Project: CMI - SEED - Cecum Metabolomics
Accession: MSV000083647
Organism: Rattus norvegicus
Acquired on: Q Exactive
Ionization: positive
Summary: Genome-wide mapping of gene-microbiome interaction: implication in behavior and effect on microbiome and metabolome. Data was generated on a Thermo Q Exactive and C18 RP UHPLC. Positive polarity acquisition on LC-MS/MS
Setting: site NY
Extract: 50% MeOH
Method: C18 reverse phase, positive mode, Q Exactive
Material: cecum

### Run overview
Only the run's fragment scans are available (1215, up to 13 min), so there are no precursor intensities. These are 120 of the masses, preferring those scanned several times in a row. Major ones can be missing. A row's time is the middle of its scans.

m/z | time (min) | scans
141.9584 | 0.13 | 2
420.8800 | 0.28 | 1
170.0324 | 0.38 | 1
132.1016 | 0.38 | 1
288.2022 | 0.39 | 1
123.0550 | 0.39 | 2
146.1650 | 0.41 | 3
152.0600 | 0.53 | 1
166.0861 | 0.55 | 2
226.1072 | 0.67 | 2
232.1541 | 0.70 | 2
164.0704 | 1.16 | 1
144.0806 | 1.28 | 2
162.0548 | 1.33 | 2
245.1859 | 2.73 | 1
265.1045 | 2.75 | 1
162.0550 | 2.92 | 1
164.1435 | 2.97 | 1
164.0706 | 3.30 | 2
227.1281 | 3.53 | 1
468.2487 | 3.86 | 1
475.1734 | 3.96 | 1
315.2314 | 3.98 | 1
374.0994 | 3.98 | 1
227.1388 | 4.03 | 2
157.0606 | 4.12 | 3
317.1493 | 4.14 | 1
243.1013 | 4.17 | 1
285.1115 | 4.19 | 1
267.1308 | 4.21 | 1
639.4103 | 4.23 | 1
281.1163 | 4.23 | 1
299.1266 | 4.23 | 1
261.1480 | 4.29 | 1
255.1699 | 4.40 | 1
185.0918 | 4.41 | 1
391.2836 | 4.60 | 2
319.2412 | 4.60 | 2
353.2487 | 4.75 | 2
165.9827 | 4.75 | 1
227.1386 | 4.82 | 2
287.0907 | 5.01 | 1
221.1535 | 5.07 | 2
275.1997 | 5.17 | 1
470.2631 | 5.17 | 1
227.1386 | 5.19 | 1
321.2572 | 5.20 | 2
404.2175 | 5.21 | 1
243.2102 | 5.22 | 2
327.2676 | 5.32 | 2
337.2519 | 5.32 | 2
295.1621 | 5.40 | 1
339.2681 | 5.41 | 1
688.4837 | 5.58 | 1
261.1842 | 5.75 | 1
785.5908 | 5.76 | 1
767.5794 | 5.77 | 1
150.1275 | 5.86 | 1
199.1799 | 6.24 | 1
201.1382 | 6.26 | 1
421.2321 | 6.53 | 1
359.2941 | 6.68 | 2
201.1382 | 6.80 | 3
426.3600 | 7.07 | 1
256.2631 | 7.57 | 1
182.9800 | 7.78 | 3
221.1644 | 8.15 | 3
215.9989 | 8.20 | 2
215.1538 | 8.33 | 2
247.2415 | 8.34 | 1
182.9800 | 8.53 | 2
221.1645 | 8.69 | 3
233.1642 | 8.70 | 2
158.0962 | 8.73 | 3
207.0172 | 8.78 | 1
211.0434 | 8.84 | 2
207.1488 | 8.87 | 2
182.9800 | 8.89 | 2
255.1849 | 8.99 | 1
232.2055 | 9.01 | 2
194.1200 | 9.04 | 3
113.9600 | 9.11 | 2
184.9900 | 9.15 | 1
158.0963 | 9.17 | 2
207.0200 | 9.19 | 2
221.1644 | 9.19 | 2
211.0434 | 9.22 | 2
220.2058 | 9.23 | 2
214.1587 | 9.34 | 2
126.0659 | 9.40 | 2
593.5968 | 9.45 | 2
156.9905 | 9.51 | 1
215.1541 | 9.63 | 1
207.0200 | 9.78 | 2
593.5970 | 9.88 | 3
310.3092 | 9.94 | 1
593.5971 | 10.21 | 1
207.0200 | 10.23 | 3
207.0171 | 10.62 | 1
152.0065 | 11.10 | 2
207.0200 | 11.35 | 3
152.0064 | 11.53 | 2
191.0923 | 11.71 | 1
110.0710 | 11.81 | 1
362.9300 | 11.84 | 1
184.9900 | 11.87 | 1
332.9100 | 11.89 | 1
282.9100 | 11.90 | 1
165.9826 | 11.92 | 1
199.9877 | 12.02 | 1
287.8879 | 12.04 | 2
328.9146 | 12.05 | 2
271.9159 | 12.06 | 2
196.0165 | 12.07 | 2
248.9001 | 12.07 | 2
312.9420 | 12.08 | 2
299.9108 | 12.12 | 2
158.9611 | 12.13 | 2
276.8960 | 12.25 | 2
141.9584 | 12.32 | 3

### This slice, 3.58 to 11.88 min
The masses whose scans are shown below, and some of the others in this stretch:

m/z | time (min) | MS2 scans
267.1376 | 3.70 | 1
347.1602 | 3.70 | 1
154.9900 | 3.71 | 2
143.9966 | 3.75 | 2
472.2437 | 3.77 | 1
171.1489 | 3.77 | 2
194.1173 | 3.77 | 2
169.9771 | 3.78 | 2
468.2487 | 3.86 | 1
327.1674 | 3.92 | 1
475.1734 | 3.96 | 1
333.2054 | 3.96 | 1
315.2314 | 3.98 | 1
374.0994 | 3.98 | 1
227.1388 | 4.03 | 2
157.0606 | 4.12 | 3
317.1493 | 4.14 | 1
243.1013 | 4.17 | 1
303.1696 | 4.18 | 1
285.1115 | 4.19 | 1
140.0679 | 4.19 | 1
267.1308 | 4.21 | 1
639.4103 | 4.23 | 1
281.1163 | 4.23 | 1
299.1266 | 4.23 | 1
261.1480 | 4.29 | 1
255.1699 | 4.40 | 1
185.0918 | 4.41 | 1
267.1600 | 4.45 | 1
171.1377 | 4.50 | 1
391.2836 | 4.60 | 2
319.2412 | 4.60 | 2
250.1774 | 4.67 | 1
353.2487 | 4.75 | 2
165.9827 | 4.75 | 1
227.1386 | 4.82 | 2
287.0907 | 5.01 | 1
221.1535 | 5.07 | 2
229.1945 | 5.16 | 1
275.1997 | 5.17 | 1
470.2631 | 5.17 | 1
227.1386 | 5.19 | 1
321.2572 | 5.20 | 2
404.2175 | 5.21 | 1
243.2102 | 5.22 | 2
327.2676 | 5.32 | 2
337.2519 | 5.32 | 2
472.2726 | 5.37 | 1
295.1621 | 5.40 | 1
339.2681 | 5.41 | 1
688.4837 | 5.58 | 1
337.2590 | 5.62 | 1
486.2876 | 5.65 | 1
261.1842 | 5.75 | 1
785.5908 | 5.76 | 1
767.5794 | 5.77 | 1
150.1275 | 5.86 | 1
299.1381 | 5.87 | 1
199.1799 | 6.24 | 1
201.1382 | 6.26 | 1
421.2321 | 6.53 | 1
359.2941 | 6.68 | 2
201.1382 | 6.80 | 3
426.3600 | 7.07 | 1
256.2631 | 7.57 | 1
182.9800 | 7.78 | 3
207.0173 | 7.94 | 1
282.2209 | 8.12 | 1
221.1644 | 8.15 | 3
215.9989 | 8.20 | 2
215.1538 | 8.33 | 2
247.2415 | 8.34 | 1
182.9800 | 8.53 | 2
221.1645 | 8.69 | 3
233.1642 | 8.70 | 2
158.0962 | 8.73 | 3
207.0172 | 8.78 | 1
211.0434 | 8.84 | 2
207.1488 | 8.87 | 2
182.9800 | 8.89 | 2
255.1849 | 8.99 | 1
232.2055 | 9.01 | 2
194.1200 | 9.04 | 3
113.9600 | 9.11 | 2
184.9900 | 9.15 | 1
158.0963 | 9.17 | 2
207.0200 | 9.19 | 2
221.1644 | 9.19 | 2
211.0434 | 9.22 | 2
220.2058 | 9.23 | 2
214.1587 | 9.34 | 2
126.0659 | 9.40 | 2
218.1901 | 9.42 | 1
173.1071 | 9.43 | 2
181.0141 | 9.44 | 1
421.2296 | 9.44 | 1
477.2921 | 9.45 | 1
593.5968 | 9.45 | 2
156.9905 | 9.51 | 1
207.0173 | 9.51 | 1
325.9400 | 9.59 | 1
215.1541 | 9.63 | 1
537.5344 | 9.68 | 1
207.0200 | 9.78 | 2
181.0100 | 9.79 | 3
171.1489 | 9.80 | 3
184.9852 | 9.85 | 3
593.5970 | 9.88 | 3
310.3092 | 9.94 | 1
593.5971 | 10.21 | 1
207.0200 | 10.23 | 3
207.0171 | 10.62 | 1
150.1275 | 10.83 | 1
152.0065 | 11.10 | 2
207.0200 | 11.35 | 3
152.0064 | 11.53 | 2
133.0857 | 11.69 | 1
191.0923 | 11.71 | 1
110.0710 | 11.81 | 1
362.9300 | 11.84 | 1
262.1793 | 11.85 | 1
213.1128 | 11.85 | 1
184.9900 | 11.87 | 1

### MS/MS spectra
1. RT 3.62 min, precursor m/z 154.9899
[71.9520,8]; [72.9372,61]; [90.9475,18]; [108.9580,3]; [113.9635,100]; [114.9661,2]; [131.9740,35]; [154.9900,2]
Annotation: Likely inorganic or metal-containing ion.

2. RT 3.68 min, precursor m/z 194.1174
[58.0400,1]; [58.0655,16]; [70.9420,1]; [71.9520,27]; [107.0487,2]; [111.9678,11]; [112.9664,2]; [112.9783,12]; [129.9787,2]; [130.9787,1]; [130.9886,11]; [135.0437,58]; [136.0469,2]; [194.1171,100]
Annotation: Ion C11H16NO2+, likely [M]+ of C11H16NO2; structure open.
Assigned peaks:
- 58.0655 = C3H8N+
- 135.0437 = C8H7O2+ (loss of C3H9N)
- 194.1171 = C11H16NO2+ precursor
Possible structures for C11H16NO2 [M]+ (probability):
- (4-carboxyphenyl)methyl-trimethylazanium, C[N+](C)(C)Cc1ccc(C(=O)O)cc1: 48%
- (3-carboxyphenyl)methyl-trimethylazanium, C[N+](C)(C)Cc1cccc(C(=O)O)c1: 3%
- something else: 49%

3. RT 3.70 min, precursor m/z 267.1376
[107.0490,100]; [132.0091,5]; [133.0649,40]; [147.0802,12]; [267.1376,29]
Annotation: Ion C18H19O2+, likely [M+H]+ of C18H18O2; structure open.
Assigned peaks:
- 107.0490 = C7H7O+
- 133.0649 = C9H9O+
- 147.0802 = C10H11O+
- 267.1376 = C18H19O2+ precursor
Possible structures for C18H18O2 [M+H]+ (probability):
- 4b,5,6,10b,11,12-hexahydrochrysene-2,8-diol, Oc1ccc2c(c1)CCC1c3ccc(O)cc3CCC21: 8%
- Oc1ccc2c(c1)CCC1(C2)Cc2ccc(O)cc2C1: 5%
- Oc1ccc2c(c1)CC1(CC2)Cc2ccc(O)cc2C1: 4%
- something else: 83%

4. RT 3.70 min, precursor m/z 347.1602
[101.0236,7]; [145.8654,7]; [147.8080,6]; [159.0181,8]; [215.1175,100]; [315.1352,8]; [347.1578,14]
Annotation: Ion C18H23N2O5+, likely [M+H]+ of C18H22N2O5; structure open.
Assigned peaks:
- 101.0236 = C4H5O3+
- 215.1175 = C13H15N2O+
- 347.1578 = C18H23N2O5+ precursor

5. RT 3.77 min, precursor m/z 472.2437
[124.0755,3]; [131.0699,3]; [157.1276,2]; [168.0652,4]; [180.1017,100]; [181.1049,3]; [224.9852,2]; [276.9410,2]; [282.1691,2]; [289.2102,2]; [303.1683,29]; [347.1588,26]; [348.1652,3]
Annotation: Tentative composition C25H34N3O6+. Another ion of the same compound would help confirm this.
Assigned peaks:
- 180.1017 = C10H14NO2+
- 303.1683 = C17H23N2O3+
- 347.1588 = C18H23N2O5+

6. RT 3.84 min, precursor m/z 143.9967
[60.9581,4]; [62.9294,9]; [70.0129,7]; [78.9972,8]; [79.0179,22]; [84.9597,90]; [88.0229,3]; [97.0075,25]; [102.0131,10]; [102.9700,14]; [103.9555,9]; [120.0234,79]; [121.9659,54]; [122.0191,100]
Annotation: Likely inorganic or metal-containing ion. A better scan would help confirm this.

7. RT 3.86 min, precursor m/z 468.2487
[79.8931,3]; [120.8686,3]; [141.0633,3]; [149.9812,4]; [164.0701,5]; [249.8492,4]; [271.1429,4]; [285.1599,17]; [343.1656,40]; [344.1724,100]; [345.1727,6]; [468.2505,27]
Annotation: Tentative formulas, best first: C26H34N3O5+, score 0.75. If right, neutral C26H33N3O5, [M+H]+. Assuming C26H34N3O5+: peaks explained: 343.1656 C19H23N2O4+, 285.1599 C17H21N2O2+, 164.0701 C9H10NO2+.

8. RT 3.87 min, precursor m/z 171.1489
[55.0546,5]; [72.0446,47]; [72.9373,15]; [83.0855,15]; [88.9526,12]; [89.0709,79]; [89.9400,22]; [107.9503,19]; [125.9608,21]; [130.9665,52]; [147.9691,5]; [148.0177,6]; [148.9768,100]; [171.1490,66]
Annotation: Tentative composition C9H19N2O+. Some main peaks are unassigned, so the spectrum may be mixed.

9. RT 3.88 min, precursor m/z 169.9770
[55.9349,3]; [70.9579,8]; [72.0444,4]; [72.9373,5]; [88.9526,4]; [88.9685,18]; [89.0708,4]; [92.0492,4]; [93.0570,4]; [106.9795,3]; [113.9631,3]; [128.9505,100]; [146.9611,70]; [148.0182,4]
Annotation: Likely inorganic or metal-containing ion.

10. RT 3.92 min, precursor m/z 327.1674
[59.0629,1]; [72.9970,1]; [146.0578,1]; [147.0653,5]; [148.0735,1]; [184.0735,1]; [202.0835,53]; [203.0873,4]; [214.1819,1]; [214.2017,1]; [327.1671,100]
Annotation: Tentative composition C17H24N2NaO3+.
Assigned peaks:
- 202.0835 = C10H13NNaO2+
- 327.1671 = C17H24N2NaO3+ precursor

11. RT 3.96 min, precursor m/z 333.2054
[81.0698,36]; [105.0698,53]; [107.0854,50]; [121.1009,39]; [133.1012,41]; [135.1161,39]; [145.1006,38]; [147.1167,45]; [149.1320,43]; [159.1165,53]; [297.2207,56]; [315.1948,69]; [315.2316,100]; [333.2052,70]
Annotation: Ion C20H29O4+, likely [M+H]+ of C20H28O4; structure open.
Assigned peaks:
- 81.0698 = C6H9+
- 105.0698 = C8H9+
- 107.0854 = C8H11+
- 121.1009 = C9H13+
- 133.1012 = C10H13+
- 135.1161 = C10H15+
- 145.1006 = C11H13+
- 147.1167 = C11H15+
- 149.1320 = C11H17+
- 159.1165 = C12H15+
- 315.1948 = C20H27O3+ (loss of H2O)
- 333.2052 = C20H29O4+ precursor
Possible structures for C20H30O5 [M+H-H2O]+ (probability):
- Andrographolide, C=C1CCC2C(C)(CO)C(O)CCC2(C)C1CC=C1C(=O)OCC1O: 12%
- something else: 88%

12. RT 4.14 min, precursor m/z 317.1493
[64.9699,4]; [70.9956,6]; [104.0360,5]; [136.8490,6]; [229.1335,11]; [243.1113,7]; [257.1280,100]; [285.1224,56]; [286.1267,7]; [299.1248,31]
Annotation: Ion C17H21N2O4+, likely [M+H]+ of C17H20N2O4; structure open.
Assigned peaks:
- 229.1335 = C14H17N2O+ (loss of C3H4O3)
- 243.1113 = C14H15N2O2+ (loss of C3H6O2)
- 257.1280 = C15H17N2O2+ (loss of C2H4O2)
- 285.1224 = C16H17N2O3+ (loss of CH4O)

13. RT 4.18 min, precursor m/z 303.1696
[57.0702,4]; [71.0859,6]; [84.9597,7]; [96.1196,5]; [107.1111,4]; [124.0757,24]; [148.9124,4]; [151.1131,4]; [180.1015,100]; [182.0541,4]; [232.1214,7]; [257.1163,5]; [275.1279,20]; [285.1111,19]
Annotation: Ion C17H23N2O3+, likely [M+H]+ of C17H22N2O3; structure open.
Assigned peaks:
- 57.0702 = C4H9+
- 71.0859 = C5H11+
- 124.0757 = C7H10NO+
- 180.1015 = C10H14NO2+
- 257.1163 = C16H17O3+ (loss of CH6N2)

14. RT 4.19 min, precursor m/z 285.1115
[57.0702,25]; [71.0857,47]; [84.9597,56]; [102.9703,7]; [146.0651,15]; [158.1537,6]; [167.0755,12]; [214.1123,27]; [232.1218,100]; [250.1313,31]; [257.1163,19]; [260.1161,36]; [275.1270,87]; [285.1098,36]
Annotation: Likely calcium adduct ion: CaC11H21N2O4+.

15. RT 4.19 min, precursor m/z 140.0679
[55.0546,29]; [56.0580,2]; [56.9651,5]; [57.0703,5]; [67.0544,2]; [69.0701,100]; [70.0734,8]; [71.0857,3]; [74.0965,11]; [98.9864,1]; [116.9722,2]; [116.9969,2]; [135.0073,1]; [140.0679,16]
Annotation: [M+Na]+ of C5H11NO2; a weak lead is Amyl nitrite, CC(C)CCON=O or something close to it.
Assigned peaks:
- 55.0546 = C4H7+ (loss of CH4NNaO2)
- 57.0703 = C4H9+ (loss of CH2NNaO2)
- 69.0701 = C5H9+ (loss of H2NNaO2)
- 140.0679 = C5H11NNaO2+ precursor

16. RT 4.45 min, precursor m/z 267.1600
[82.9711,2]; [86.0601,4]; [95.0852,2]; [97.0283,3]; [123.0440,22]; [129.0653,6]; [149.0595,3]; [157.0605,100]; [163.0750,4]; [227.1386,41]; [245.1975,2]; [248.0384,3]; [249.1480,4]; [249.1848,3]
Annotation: Tentative composition C15H23O4+. Some main peaks are unassigned, so the spectrum may be mixed.

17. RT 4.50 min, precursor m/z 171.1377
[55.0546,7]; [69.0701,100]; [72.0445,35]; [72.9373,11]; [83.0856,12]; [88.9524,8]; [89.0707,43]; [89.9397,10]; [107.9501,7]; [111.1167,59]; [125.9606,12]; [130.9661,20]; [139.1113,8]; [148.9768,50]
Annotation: The ion is C10H19O2+.

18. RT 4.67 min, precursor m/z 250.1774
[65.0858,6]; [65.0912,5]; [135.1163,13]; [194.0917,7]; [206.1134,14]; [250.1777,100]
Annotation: The ion is C13H25NNaO2+. Another ion of the same compound would help confirm this.

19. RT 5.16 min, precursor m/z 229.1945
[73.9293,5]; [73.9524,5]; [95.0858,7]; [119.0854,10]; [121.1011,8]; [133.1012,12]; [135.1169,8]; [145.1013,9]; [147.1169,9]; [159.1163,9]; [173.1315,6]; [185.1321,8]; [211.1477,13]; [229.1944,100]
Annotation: The ion is C17H25+.
Assigned peaks:
- 95.0858 = C7H11+
- 119.0854 = C9H11+
- 121.1011 = C9H13+
- 133.1012 = C10H13+ (loss of C7H12)
- 135.1169 = C10H15+ (loss of C7H10)
- 145.1013 = C11H13+ (loss of C6H12)
- 147.1169 = C11H15+ (loss of C6H10)
- 159.1163 = C12H15+ (loss of C5H10)
- 173.1315 = C13H17+ (loss of C4H8)
- 185.1321 = C14H17+ (loss of C3H8)
- 229.1944 = C17H25+ precursor

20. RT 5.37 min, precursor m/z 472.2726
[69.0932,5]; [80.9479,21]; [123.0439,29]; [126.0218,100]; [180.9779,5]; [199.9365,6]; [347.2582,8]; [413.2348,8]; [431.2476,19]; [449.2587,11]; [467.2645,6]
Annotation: Tentative composition C24H42NO6S+.
Assigned peaks:
- 123.0439 = C7H7O2+
- 126.0218 = C2H8NO3S+
- 347.2582 = C22H35O3+
- 413.2348 = C22H37O5S+ (loss of C2H5NO)

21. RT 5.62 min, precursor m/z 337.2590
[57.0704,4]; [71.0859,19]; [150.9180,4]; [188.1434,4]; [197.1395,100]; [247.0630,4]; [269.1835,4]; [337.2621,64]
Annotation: Tentative formulas, best first: C18H33N4O2+, score 0.61. If right, neutral C18H32N4O2, [M+H]+. Assuming C18H33N4O2+: peaks explained: 197.1395 C9H17N4O+, 188.1434 C13H18N+, 71.0859 C5H11+, 57.0704 C4H9+.

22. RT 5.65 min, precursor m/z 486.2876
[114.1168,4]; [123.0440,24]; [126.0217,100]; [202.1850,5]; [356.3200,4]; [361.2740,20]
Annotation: Ion C25H44NO6S+, likely [M+H]+ of C25H43NO6S; structure open.
Assigned peaks:
- 123.0440 = C7H7O2+
- 126.0217 = C2H8NO3S+
- 361.2740 = C23H37O3+
Possible structures for C25H43NO6S [M+H]+ (probability):
- O=C(CCCCCCCCCCCCCCCCc1ccc(O)c(O)c1)NCCS(=O)(=O)O (in silico): 8%
- O=C(CCCCCCCCCCCCCCCCc1cc(O)cc(O)c1)NCCS(=O)(=O)O (in silico): 4%
- something else: 88%

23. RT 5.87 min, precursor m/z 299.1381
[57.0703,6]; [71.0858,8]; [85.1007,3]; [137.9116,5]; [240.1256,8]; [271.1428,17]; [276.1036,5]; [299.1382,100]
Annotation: Tentative composition C17H19N2O3+.
Assigned peaks:
- 57.0703 = C4H9+
- 71.0858 = C5H11+
- 85.1007 = C6H13+
- 240.1256 = C15H16N2O+•
- 271.1428 = C16H19N2O2+ (loss of CO)
- 299.1382 = C17H19N2O3+ precursor

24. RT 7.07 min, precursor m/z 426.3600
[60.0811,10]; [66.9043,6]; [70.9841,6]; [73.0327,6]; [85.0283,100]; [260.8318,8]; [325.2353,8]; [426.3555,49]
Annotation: Small ions: 85.0283 C4H5O2+, 60.0811 C3H10N+.

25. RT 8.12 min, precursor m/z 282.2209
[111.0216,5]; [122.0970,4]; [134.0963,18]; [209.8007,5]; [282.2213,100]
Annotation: Ion C20H28N+, likely [M+H]+ of C20H27N; structure open.
Assigned peaks:
- 122.0970 = C8H12N+
- 134.0963 = C9H12N+
- 282.2213 = C20H28N+ precursor

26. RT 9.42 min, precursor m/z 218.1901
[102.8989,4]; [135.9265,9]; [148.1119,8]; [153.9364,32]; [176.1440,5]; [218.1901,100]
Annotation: The ion is C15H24N+. A better scan would help confirm this.

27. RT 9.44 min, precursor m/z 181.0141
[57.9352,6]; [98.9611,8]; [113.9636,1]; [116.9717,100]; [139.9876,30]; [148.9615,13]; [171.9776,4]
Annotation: Likely inorganic or metal-containing ion.

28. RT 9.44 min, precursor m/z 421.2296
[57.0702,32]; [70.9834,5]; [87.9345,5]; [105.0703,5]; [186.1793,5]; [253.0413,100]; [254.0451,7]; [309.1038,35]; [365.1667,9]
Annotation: Small ions: 105.0703 C8H9+, 57.0702 C4H9+.

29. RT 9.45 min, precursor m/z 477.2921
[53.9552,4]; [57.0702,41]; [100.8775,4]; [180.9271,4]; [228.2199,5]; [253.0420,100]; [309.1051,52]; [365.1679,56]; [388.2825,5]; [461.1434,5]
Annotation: Tentative composition C28H43FO3P+.
Assigned peaks:
- 57.0702 = C4H9+
- 253.0420 = C12H11FO3P+
- 309.1051 = C16H19FO3P+
- 365.1679 = C20H27FO3P+
Possible structures for C28H42FO3P [M+H]+ (probability):
- CC(C)(C)c1ccc(OP(=O)(F)Oc2ccc(C(C)(C)C)cc2C(C)(C)C)c(C(C)(C)C)c1: 49%
- something else: 51%

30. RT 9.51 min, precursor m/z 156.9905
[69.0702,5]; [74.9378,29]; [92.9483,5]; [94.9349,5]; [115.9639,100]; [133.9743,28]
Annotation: Likely inorganic or metal-containing ion.

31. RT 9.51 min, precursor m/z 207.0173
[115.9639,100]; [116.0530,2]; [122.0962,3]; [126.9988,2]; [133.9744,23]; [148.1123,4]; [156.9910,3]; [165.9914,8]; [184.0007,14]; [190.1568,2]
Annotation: Likely inorganic or metal-containing ion.

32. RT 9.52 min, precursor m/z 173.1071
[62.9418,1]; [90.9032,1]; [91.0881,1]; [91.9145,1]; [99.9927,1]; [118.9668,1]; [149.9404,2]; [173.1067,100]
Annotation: The ion is C11H13N2+. A better scan would help confirm this.

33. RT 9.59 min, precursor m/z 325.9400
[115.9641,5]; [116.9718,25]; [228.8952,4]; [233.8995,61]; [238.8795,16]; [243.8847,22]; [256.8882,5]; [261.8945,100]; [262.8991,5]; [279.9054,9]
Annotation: Likely inorganic or metal-containing ion.

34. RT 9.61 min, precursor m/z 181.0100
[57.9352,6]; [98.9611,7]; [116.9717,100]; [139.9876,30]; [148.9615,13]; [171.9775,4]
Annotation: Likely inorganic or metal-containing ion.

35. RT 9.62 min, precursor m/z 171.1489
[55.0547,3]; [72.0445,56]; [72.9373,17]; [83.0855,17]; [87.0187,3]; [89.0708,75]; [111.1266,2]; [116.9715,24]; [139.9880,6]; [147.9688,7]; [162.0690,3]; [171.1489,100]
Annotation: [M+H]+ of C9H18N2O; best candidate, uncertain: 3-Cyclohexyl-1,1-dimethylurea, CN(C)C(=O)NC1CCCCC1.
Assigned peaks:
- 72.0445 = C3H6NO+ (loss of C6H13N)
- 83.0855 = C6H11+ (loss of C3H8N2O)
- 89.0708 = C3H9N2O+ (loss of C6H10)
- 171.1489 = C9H19N2O+ precursor
Possible structures for C9H18N2O [M+H]+ (probability):
- 3-Cyclohexyl-1,1-dimethylurea, CN(C)C(=O)NC1CCCCC1: 58%
- something else: 42%

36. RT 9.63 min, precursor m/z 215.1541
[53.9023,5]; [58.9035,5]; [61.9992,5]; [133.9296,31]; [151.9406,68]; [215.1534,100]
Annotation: Likely inorganic or metal-containing ion. A better scan would help confirm this.

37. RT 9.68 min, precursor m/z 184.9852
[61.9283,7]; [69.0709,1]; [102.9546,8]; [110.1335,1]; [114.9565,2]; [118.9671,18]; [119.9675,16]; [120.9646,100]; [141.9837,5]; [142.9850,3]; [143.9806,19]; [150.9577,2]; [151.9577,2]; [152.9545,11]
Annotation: Likely inorganic or metal-containing ion.

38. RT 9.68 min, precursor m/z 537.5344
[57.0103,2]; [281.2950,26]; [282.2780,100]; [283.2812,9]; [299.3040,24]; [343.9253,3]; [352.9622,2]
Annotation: [M+H]+ of C34H68N2O2; a weak lead is N-[2-(hexadecanoylamino)ethyl]hexadecanamide, CCCCCCCCCCCCCCCC(=O)NCCNC(=O)CCCCCCCCCCCCCCC or something close to it. Likely class: Fatty Acyls.
Assigned peaks:
- 281.2950 = C18H37N2+
- 282.2780 = C18H36NO+
- 299.3040 = C18H39N2O+

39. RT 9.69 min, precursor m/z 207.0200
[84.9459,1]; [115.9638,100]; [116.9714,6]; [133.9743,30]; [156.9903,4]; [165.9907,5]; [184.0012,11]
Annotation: Likely inorganic or metal-containing ion. A better scan would help confirm this.

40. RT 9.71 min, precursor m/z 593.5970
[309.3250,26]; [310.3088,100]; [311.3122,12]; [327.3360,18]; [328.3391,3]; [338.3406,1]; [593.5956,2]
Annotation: Likely CCCCCCCCCCCCCCCCCC(=O)NCCNC(=O)CCCCCCCCCCCCCCCCC or a close isomer (C38H76N2O2, [M+H]+). Likely class: Fatty Acyls.
Assigned peaks:
- 309.3250 = C20H41N2+
- 310.3088 = C20H40NO+
- 327.3360 = C20H43N2O+
- 593.5956 = C38H77N2O2+ precursor

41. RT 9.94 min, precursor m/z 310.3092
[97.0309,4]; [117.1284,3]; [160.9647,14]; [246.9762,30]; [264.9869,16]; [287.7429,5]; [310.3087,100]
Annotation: The ion is C20H40NO+. May be an in-source fragment.

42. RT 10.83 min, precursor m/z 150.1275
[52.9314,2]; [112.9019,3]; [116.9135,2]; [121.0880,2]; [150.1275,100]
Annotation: The ion is C10H16N+.

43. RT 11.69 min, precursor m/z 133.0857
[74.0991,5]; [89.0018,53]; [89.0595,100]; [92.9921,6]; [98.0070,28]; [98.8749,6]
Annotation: Likely Paraldehyde, CC1OC(C)OC(C)O1 (C6H12O3, [M+H]+).
Assigned peaks:
- 89.0595 = C4H9O2+ (loss of C2H4O)
Possible structures for C6H12O3 [M+H]+ (probability):
- Paraldehyde, CC1OC(C)OC(C)O1: 71%
- 9-Crown-3, C1COCCOCCO1: 8%
- something else: 21%

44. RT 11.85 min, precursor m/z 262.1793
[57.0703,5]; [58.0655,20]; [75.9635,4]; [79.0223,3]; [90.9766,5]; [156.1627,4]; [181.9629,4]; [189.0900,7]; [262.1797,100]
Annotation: Ion C16H24NO2+, likely [M+H]+ of C16H23NO2; structure open. A better scan would help confirm this.
Assigned peaks:
- 57.0703 = C4H9+
- 58.0655 = C3H8N+
- 189.0900 = C12H13O2+ (loss of C4H11N)
- 262.1797 = C16H24NO2+ precursor
Possible structures for C16H25NO3 [M+H-H2O]+ (probability):
- Axomadol, COc1cccc(C2(O)CC(O)CCC2CN(C)C)c1: 13%
- something else: 87%

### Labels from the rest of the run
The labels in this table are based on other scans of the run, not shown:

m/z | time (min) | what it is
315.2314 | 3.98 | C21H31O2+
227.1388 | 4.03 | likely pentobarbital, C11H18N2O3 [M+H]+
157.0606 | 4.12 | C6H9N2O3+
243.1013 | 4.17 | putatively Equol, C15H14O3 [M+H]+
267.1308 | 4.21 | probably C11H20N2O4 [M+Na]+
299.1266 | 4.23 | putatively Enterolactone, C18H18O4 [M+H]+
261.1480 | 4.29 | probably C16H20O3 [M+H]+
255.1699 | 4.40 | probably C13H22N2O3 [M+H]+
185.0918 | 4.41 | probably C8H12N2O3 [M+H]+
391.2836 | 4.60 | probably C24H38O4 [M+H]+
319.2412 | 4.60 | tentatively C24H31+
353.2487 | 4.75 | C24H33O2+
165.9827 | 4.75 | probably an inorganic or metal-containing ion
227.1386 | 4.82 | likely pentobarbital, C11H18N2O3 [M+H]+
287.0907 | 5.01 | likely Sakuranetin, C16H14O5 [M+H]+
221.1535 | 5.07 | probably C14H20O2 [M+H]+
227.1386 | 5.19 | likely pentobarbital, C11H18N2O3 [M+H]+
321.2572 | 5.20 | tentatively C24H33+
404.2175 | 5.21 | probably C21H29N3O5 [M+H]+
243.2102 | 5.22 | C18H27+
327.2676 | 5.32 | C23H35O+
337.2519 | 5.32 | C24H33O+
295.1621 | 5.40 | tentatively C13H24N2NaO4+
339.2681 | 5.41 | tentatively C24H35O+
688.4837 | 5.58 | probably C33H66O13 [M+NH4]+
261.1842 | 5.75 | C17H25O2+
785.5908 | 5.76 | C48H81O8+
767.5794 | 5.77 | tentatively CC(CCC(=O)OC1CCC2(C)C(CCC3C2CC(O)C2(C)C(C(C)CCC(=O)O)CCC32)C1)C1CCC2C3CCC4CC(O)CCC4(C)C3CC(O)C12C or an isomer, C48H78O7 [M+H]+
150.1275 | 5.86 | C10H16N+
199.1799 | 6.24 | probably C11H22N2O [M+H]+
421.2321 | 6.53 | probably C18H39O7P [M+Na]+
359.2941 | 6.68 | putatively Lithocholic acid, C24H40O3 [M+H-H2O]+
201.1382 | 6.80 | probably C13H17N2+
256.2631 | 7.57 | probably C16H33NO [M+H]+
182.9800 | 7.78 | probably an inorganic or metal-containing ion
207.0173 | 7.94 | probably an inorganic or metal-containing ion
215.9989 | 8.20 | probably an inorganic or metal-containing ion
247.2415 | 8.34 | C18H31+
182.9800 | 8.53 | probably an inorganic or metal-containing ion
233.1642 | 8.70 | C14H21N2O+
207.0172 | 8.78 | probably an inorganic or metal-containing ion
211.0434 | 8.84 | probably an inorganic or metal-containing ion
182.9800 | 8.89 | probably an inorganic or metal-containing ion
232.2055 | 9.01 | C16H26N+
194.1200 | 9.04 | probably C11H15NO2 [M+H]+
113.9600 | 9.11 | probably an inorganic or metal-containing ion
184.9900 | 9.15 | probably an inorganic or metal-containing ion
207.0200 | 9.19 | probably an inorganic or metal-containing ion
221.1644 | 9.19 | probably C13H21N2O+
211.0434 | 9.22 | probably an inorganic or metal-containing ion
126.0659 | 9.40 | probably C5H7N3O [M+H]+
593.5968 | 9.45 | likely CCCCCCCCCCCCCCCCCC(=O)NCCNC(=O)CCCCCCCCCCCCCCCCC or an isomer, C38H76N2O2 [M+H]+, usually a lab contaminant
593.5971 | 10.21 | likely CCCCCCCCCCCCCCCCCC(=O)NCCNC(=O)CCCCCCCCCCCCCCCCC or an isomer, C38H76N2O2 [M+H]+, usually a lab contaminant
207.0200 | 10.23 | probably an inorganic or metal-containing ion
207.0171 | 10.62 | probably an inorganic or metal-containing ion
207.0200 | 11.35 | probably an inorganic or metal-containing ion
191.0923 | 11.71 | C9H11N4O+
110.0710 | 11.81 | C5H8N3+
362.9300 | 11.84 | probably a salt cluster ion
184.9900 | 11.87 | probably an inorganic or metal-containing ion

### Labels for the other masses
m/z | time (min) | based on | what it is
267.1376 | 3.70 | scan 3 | probably C18H18O2 [M+H]+
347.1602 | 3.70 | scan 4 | probably C18H22N2O5 [M+H]+
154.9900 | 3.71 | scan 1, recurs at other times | probably an inorganic or metal-containing ion (perhaps background, or a peak's tail)
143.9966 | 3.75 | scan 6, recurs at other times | probably an inorganic or metal-containing ion (perhaps background, or a peak's tail)
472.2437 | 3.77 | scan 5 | tentatively C25H34N3O6+
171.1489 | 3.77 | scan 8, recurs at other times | tentatively C9H19N2O+ (the spectrum may be mixed) (perhaps background, or a peak's tail)
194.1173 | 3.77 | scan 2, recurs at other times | probably C11H16NO2 [M]+ (perhaps background, or a peak's tail)
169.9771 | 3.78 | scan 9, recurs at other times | probably an inorganic or metal-containing ion (perhaps background, or a peak's tail)
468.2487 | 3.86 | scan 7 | not assigned
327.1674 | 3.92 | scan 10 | tentatively C17H24N2NaO3+
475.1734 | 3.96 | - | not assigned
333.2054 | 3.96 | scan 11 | probably C20H28O4 [M+H]+
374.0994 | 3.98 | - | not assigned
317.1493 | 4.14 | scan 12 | probably C17H20N2O4 [M+H]+
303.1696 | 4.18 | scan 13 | probably C17H22N2O3 [M+H]+
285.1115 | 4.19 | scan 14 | probably a calcium adduct ion
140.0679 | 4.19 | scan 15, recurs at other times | tentatively Amyl nitrite or an isomer, C5H11NO2 [M+Na]+ (perhaps background, or a peak's tail)
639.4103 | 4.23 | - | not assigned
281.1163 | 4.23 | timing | probably [M+H-H2O]+ of the molecule that gives 299.1266 (putatively Enterolactone)
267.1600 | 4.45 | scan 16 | tentatively C15H23O4+ (the spectrum may be mixed)
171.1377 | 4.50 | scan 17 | probably C10H19O2+
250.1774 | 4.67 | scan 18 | probably C13H25NNaO2+
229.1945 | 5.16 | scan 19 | C17H25+
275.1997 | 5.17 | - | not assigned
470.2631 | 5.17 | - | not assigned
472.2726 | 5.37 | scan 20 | tentatively C24H42NO6S+
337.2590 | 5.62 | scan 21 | not assigned
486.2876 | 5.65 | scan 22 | probably C25H43NO6S [M+H]+
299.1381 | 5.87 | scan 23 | tentatively C17H19N2O3+
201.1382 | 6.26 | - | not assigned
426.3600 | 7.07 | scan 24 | not assigned
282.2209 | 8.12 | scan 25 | probably C20H27N [M+H]+
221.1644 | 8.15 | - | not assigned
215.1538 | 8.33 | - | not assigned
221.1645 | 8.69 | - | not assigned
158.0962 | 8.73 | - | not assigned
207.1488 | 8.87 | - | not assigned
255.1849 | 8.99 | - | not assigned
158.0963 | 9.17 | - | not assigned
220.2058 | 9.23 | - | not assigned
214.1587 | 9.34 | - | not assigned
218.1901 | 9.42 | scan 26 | probably C15H24N+
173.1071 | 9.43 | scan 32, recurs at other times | probably C11H13N2+ (perhaps background, or a peak's tail)
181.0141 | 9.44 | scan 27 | probably an inorganic or metal-containing ion
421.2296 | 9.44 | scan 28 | not assigned
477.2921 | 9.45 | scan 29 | tentatively C28H43FO3P+
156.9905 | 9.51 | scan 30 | probably an inorganic or metal-containing ion
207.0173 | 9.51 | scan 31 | probably an inorganic or metal-containing ion
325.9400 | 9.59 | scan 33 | probably an inorganic or metal-containing ion
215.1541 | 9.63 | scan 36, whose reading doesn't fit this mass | not assigned
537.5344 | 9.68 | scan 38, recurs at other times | tentatively N-[2-(hexadecanoylamino)ethyl]hexadecanamide or an isomer, C34H68N2O2 [M+H]+, usually a lab contaminant (perhaps background, or a peak's tail)
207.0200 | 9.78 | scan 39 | probably an inorganic or metal-containing ion
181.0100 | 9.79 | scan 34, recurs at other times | probably an inorganic or metal-containing ion (perhaps background, or a peak's tail)
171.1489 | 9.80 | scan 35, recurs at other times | tentatively 3-Cyclohexyl-1,1-dimethylurea, C9H18N2O [M+H]+ (perhaps background, or a peak's tail)
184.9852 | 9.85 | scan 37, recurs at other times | probably an inorganic or metal-containing ion (perhaps background, or a peak's tail)
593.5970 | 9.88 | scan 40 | likely CCCCCCCCCCCCCCCCCC(=O)NCCNC(=O)CCCCCCCCCCCCCCCCC or an isomer, C38H76N2O2 [M+H]+, usually a lab contaminant
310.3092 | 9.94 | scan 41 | probably C20H40NO+
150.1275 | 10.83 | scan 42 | probably C10H16N+
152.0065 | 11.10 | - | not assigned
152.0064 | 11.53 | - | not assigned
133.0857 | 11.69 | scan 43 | likely Paraldehyde, C6H12O3 [M+H]+
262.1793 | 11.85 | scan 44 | probably C16H23NO2 [M+H]+
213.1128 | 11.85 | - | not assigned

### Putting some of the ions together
- At 4.23 min, 2 masses probably come from one molecule, putatively Enterolactone (C18H18O4): 299.1266 [M+H]+ and 281.1163 [M+H-H2O]+.